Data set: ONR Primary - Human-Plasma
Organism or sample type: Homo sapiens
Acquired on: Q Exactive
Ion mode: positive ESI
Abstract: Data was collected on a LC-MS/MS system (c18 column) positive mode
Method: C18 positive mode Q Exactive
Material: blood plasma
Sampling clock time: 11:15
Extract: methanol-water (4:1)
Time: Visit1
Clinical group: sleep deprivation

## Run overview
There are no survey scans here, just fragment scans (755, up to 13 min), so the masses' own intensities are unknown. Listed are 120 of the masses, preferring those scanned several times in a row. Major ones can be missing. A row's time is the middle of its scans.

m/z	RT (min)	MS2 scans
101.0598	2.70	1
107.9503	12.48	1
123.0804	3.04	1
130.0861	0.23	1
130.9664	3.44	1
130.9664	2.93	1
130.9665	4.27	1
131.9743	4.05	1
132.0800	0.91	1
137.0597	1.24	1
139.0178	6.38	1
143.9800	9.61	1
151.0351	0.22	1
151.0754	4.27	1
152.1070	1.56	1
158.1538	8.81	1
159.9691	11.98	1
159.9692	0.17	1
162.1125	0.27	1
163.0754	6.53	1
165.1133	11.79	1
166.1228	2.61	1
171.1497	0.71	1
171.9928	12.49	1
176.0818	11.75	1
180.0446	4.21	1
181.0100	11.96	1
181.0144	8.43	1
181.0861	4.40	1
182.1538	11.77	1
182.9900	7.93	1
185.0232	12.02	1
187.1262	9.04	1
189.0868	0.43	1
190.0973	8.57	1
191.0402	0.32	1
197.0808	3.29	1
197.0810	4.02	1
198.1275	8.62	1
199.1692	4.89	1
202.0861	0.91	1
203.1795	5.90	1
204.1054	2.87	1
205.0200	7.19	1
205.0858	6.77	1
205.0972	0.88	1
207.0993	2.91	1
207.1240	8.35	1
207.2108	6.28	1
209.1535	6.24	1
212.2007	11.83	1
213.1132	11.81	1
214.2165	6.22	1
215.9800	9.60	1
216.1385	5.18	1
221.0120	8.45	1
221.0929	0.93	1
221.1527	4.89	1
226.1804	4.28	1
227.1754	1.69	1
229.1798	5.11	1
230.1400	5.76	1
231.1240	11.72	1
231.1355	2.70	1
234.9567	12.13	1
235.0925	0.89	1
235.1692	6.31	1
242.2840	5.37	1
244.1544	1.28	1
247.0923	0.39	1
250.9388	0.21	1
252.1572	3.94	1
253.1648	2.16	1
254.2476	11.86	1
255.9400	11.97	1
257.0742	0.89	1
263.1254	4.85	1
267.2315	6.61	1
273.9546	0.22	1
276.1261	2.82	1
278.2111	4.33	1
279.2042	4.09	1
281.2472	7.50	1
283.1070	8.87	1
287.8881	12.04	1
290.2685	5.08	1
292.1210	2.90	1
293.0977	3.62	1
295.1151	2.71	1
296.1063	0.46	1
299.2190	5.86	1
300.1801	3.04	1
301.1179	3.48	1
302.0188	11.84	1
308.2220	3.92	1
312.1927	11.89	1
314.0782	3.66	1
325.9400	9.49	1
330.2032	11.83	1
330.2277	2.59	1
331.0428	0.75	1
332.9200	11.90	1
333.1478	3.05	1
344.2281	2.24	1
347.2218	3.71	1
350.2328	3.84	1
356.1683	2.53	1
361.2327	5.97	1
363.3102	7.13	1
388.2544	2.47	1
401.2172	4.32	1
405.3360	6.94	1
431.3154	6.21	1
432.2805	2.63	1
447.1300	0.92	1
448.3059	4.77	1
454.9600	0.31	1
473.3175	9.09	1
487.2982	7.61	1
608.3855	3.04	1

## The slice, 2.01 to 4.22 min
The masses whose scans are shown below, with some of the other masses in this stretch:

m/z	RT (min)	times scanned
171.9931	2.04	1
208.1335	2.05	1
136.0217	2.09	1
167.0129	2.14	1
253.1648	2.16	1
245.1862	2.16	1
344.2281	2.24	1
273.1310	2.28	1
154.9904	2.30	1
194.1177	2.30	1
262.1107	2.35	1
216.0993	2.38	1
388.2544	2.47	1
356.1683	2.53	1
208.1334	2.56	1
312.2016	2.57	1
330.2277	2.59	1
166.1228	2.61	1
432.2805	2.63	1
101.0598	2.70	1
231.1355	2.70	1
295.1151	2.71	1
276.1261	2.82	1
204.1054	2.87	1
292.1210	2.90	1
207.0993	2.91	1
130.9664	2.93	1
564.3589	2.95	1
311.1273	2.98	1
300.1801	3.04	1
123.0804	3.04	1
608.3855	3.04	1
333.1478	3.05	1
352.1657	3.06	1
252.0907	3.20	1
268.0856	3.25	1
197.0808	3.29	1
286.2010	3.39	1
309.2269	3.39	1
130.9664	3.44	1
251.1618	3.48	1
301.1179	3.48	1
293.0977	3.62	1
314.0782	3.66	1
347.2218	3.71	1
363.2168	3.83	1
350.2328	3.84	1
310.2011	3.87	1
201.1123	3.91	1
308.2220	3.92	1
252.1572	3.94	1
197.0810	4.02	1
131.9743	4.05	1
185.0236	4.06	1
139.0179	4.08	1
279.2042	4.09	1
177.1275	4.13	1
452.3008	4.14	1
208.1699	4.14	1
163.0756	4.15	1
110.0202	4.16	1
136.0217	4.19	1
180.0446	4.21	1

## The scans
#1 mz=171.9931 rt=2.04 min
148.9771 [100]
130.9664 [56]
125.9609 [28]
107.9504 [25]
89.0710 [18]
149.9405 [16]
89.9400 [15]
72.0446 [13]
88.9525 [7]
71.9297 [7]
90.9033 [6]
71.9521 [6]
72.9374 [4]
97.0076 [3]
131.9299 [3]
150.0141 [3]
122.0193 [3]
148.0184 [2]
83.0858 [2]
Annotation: Reads as inorganic or metal-containing ion.

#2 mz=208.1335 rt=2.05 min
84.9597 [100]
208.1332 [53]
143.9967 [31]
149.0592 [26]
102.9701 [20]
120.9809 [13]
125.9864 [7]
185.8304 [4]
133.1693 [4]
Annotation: Best ion formula, uncertain: C12H18NO2+. Some main peaks are unassigned, so the spectrum may be mixed.

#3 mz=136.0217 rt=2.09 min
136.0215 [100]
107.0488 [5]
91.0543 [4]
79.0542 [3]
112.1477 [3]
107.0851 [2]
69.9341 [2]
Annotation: Reads as inorganic or metal-containing ion. A better scan would help confirm this.

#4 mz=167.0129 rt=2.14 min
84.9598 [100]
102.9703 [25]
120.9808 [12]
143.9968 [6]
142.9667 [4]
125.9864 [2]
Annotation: Reads as inorganic or metal-containing ion.

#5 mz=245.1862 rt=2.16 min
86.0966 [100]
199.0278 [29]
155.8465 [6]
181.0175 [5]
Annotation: C12H25N2O3+; most likely C12H24N2O3 as [M+H]+. No structure assigned. Class: Carboxylic acids and derivatives.
Fragment ions:
- m/z 86.0966 C5H12N+ (C7H13NO3 lost)
Chance of each structure for C12H24N2O3 [M+H]+:
- Leucylleucine, CC(C)CC(N)C(=O)NC(CC(C)C)C(=O)O (0.06)
- H-Leu-Ile-OH, CCC(C)C(NC(=O)C(N)CC(C)C)C(=O)O (0.04)
- H-Ile-Leu-OH, CCC(C)C(N)C(=O)NC(CC(C)C)C(=O)O (0.03)
- CCN(CC)CCC(=O)NC(C(=O)O)C(C)C (in silico) (0.03)
- not listed (0.84)

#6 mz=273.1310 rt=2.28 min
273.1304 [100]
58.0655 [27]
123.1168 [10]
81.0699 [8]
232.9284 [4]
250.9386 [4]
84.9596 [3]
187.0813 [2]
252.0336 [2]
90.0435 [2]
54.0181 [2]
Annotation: Reads as inorganic or metal-containing ion. A better scan would help confirm this.

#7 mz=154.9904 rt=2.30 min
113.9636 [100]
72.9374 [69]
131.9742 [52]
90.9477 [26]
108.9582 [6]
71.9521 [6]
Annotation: Reads as inorganic or metal-containing ion.

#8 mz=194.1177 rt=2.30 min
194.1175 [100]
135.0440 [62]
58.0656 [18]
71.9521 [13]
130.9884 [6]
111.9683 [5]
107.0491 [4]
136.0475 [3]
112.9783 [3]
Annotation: C11H16NO2+; most likely C11H16NO2 as [M]+. No structure assigned.
Fragment ions:
- m/z 58.0656 C3H8N+ (C8H8O2 lost)
- m/z 107.0491 C7H7O+ (C4H9NO lost)
- m/z 135.0440 C8H7O2+ (C3H9N lost)
- m/z 194.1175 C11H16NO2+ precursor
Chance of each structure for C11H16NO2 [M]+:
- (4-carboxyphenyl)methyl-trimethylazanium, C[N+](C)(C)Cc1ccc(C(=O)O)cc1 (0.48)
- (3-carboxyphenyl)methyl-trimethylazanium, C[N+](C)(C)Cc1cccc(C(=O)O)c1 (0.03)
- not listed (0.49)

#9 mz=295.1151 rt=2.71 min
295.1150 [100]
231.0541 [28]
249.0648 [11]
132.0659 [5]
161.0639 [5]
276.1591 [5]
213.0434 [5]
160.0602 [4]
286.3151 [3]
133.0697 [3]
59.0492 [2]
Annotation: Fragments with one fitting formula: 160.0602 C6H10NO4+, 132.0659 C5H10NO3+, 59.0492 C3H7O+.

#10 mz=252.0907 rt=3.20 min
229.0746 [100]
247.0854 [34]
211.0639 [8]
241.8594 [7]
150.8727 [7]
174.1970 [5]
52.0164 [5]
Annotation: Reads as metal adduct ion.

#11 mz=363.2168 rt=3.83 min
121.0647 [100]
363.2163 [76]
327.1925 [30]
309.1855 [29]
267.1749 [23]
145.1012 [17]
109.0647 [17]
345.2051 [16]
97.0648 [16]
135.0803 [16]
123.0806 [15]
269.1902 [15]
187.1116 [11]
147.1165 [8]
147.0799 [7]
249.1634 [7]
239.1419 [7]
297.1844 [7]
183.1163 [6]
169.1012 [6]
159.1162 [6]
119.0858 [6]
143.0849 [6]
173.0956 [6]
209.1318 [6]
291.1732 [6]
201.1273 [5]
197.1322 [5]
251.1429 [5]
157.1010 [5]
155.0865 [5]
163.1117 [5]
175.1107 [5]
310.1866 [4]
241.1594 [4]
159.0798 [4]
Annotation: C21H30O5, seen as [M+H]+. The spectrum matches Hydrocortisone, C12=CC(=O)CCC1(C)C1C(O)CC3(C)C(CCC3(O)C(=O)CO)C1CC2 (MSI level 2).
Fragment ions:
- m/z 97.0648 C6H9O+
- m/z 109.0647 C7H9O+
- m/z 119.0858 C9H11+
- m/z 121.0647 C8H9O+
- m/z 123.0806 C8H11O+
- m/z 135.0803 C9H11O+
- m/z 143.0849 C11H11+
- m/z 145.1012 C11H13+
- m/z 147.0799 C10H11O+
- m/z 147.1165 C11H15+
- m/z 157.1010 C12H13+
- m/z 159.0798 C11H11O+
- m/z 159.1162 C12H15+
- m/z 163.1117 C11H15O+
- m/z 169.1012 C13H13+ (C8H18O5 lost)
- m/z 173.0956 C12H13O+ (C9H18O4 lost)
- m/z 175.1107 C12H15O+ (C9H16O4 lost)
- m/z 183.1163 C14H15+ (C7H16O5 lost)
- m/z 187.1116 C13H15O+ (C8H16O4 lost)
- m/z 201.1273 C14H17O+ (C7H14O4 lost)
- m/z 241.1594 C17H21O+ (C4H10O4 lost)
- m/z 249.1634 C19H21+
- m/z 251.1429 C18H19O+
- m/z 267.1749 C19H23O+
- m/z 269.1902 C19H25O+ (C2H6O4 lost)
- m/z 297.1844 C20H25O2+
- m/z 309.1855 C21H25O2+ (3 H2O lost)
- m/z 345.2051 C21H29O4+ (H2O lost)
- m/z 363.2163 C21H31O5+ precursor

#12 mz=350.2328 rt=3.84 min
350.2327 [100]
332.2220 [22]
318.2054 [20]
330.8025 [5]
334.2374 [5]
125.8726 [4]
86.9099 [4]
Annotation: Best ion formula, uncertain: C20H32NO4+.
Fragment ions:
- m/z 318.2054 C19H28NO3+ (CH4O lost)
- m/z 332.2220 C20H30NO3+ (H2O lost)
- m/z 350.2327 C20H32NO4+ precursor

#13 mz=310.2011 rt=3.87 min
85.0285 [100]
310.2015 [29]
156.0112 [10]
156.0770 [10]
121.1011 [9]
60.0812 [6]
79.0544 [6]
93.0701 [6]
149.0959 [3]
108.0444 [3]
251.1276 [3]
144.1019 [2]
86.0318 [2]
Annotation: [M+H]+ of CAR 10:3, C17H27NO4 (rule-based lipid annotation).
Fragment ions:
- m/z 60.0812 C3H10N+
- m/z 79.0544 C6H7+
- m/z 85.0285 C4H5O2+
- m/z 93.0701 C7H9+
- m/z 121.1011 C9H13+ (C8H15NO4 lost)
- m/z 310.2015 C17H28NO4+ precursor

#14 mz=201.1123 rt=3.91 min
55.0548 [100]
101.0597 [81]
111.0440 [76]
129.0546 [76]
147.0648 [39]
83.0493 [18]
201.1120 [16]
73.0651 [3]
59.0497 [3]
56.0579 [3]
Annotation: Composition C10H17O4+; not identified further.
Fragment ions:
- m/z 55.0548 C4H7+ (C6H10O4 lost)
- m/z 83.0493 C5H7O+ (C5H10O3 lost)
- m/z 101.0597 C5H9O2+ (C5H8O2 lost)
- m/z 111.0440 C6H7O2+ (C4H10O2 lost)
- m/z 129.0546 C6H9O3+ (C4H8O lost)
- m/z 147.0648 C6H11O4+ (C4H6 lost)
- m/z 201.1120 C10H17O4+ precursor

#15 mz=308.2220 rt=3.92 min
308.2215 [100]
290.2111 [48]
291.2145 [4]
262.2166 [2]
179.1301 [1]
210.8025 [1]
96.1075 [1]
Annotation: C18H30NO3+; most likely C18H29NO3 as [M+H]+. No structure assigned.
Fragment ions:
- m/z 290.2111 C18H28NO2+ (H2O lost)
- m/z 308.2215 C18H30NO3+ precursor
Chance of each structure for C18H29NO3 [M+H]+:
- 1-hydroxy-12-(5-hydroxy-6-methylpyridin-2-yl)dodecan-6-one, Cc1nc(CCCCCCC(=O)CCCCCO)ccc1O (0.06)
- 12-(4-hydroxyanilino)dodecanoic acid, O=C(O)CCCCCCCCCCCNc1ccc(O)cc1 (0.04)
- O=C(O)CC1(CN2CC3(CCCCC3)CC2=O)CCCCC1 (0.03)
- not listed (0.87)

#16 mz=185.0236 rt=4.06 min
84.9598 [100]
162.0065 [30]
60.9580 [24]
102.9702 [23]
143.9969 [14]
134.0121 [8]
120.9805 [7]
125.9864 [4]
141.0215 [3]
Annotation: Likely calcium adduct ion: CaC5H9N2O3+.

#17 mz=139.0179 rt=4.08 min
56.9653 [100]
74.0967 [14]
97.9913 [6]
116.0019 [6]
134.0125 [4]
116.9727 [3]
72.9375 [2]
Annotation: Reads as inorganic or metal-containing ion.

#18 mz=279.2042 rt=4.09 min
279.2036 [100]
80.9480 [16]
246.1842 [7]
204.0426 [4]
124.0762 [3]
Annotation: Best ion formula, uncertain: C14H28N2NaO2+. This ion alone may not settle the call.

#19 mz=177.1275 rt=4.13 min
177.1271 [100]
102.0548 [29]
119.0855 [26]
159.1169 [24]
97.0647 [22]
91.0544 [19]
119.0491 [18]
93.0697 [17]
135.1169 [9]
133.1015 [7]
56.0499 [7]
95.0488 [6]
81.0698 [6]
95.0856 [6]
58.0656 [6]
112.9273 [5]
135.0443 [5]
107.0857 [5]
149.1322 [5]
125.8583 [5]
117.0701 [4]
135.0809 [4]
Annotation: Composition C12H17O+; not identified further.
Fragment ions:
- m/z 81.0698 C6H9+ (C6H8O lost)
- m/z 91.0544 C7H7+ (C5H10O lost)
- m/z 93.0697 C7H9+ (C5H8O lost)
- m/z 95.0488 C6H7O+ (C6H10 lost)
- m/z 95.0856 C7H11+ (C5H6O lost)
- m/z 97.0647 C6H9O+ (C6H8 lost)
- m/z 107.0857 C8H11+ (C4H6O lost)
- m/z 117.0701 C9H9+ (C3H8O lost)
- m/z 119.0491 C8H7O+ (C4H10 lost)
- m/z 119.0855 C9H11+ (C3H6O lost)
- m/z 133.1015 C10H13+ (C2H4O lost)
- m/z 135.0809 C9H11O+ (C3H6 lost)
- m/z 135.1169 C10H15+ (C2H2O lost)
- m/z 149.1322 C11H17+ (CO lost)
- m/z 159.1169 C12H15+ (H2O lost)
- m/z 177.1271 C12H17O+ precursor

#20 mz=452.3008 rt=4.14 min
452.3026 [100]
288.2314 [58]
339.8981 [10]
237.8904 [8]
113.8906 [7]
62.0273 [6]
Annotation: Best ion formula, uncertain: C25H42NO6+.
Fragment ions:
- m/z 288.2314 C19H30NO+ (C6H12O5 lost)
- m/z 452.3026 C25H42NO6+ precursor

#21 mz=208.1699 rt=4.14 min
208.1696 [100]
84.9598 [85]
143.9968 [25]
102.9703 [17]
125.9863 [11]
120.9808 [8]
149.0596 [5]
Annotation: Best ion formula, uncertain: C13H22NO+. A better scan would help confirm this. Some main peaks are unassigned, so the spectrum may be mixed.

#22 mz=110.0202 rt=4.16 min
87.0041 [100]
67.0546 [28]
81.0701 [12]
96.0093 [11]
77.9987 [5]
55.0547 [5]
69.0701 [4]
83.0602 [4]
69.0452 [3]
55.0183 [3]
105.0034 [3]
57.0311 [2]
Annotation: Unassigned.

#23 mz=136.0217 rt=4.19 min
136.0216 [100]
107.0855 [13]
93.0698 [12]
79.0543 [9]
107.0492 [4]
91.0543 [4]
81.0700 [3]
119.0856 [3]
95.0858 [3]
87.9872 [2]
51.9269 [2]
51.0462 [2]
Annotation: Unassigned.

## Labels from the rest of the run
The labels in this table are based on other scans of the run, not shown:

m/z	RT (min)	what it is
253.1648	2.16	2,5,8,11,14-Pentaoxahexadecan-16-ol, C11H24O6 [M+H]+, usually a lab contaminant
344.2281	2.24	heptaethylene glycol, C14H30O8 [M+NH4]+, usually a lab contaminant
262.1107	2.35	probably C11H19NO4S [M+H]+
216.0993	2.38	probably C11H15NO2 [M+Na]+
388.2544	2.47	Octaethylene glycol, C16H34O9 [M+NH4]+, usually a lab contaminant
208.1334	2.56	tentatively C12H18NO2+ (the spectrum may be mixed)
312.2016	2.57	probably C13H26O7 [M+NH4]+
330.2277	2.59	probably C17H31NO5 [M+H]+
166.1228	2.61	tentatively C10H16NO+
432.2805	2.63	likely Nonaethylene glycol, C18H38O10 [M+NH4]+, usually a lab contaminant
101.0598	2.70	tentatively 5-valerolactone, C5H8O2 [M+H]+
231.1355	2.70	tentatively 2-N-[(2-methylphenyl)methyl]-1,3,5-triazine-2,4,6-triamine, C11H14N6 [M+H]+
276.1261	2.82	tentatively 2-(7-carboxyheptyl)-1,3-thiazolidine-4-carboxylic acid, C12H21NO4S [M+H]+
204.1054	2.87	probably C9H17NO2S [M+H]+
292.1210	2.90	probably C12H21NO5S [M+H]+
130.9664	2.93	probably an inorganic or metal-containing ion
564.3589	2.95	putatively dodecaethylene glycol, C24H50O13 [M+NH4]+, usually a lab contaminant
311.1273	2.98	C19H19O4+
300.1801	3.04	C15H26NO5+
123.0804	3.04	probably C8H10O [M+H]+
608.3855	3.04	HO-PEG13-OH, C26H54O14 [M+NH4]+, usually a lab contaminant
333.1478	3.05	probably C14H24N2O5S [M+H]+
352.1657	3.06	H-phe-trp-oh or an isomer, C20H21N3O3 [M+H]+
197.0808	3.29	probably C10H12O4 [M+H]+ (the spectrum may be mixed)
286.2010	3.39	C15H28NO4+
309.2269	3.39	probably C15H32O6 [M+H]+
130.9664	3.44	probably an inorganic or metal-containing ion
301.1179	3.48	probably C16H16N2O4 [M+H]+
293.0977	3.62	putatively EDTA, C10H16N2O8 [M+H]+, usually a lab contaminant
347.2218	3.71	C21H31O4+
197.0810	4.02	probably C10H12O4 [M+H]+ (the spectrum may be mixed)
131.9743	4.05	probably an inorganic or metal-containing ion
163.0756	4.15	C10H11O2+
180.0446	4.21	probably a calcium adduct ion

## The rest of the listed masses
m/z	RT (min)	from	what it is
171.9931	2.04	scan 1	probably an inorganic or metal-containing ion
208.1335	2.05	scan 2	tentatively C12H18NO2+ (the spectrum may be mixed)
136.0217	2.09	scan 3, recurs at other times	probably an inorganic or metal-containing ion (perhaps background, or a peak's tail)
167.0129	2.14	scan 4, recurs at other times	probably an inorganic or metal-containing ion (perhaps background, or a peak's tail)
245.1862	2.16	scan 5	probably C12H24N2O3 [M+H]+
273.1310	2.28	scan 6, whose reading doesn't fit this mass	unknown
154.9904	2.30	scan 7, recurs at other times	probably an inorganic or metal-containing ion (perhaps background, or a peak's tail)
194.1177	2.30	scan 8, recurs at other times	probably C11H16NO2 [M]+ (perhaps background, or a peak's tail)
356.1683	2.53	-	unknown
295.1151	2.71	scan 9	unknown
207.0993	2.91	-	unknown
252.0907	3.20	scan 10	probably a metal adduct ion
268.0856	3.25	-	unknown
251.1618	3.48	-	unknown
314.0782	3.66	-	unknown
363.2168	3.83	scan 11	putatively Hydrocortisone, C21H30O5 [M+H]+
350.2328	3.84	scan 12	tentatively C20H32NO4+
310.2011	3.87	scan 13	CAR 10:3, C17H27NO4 [M+H]+
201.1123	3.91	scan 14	C10H17O4+
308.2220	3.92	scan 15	probably C18H29NO3 [M+H]+
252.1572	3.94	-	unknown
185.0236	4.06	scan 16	probably a calcium adduct ion
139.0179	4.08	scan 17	probably an inorganic or metal-containing ion
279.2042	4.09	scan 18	tentatively C14H28N2NaO2+
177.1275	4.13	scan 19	C12H17O+
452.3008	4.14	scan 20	tentatively C25H42NO6+
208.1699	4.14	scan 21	tentatively C13H22NO+ (the spectrum may be mixed)
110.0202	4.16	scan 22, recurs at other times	unknown (perhaps background, or a peak's tail)
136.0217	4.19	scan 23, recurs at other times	unknown (perhaps background, or a peak's tail)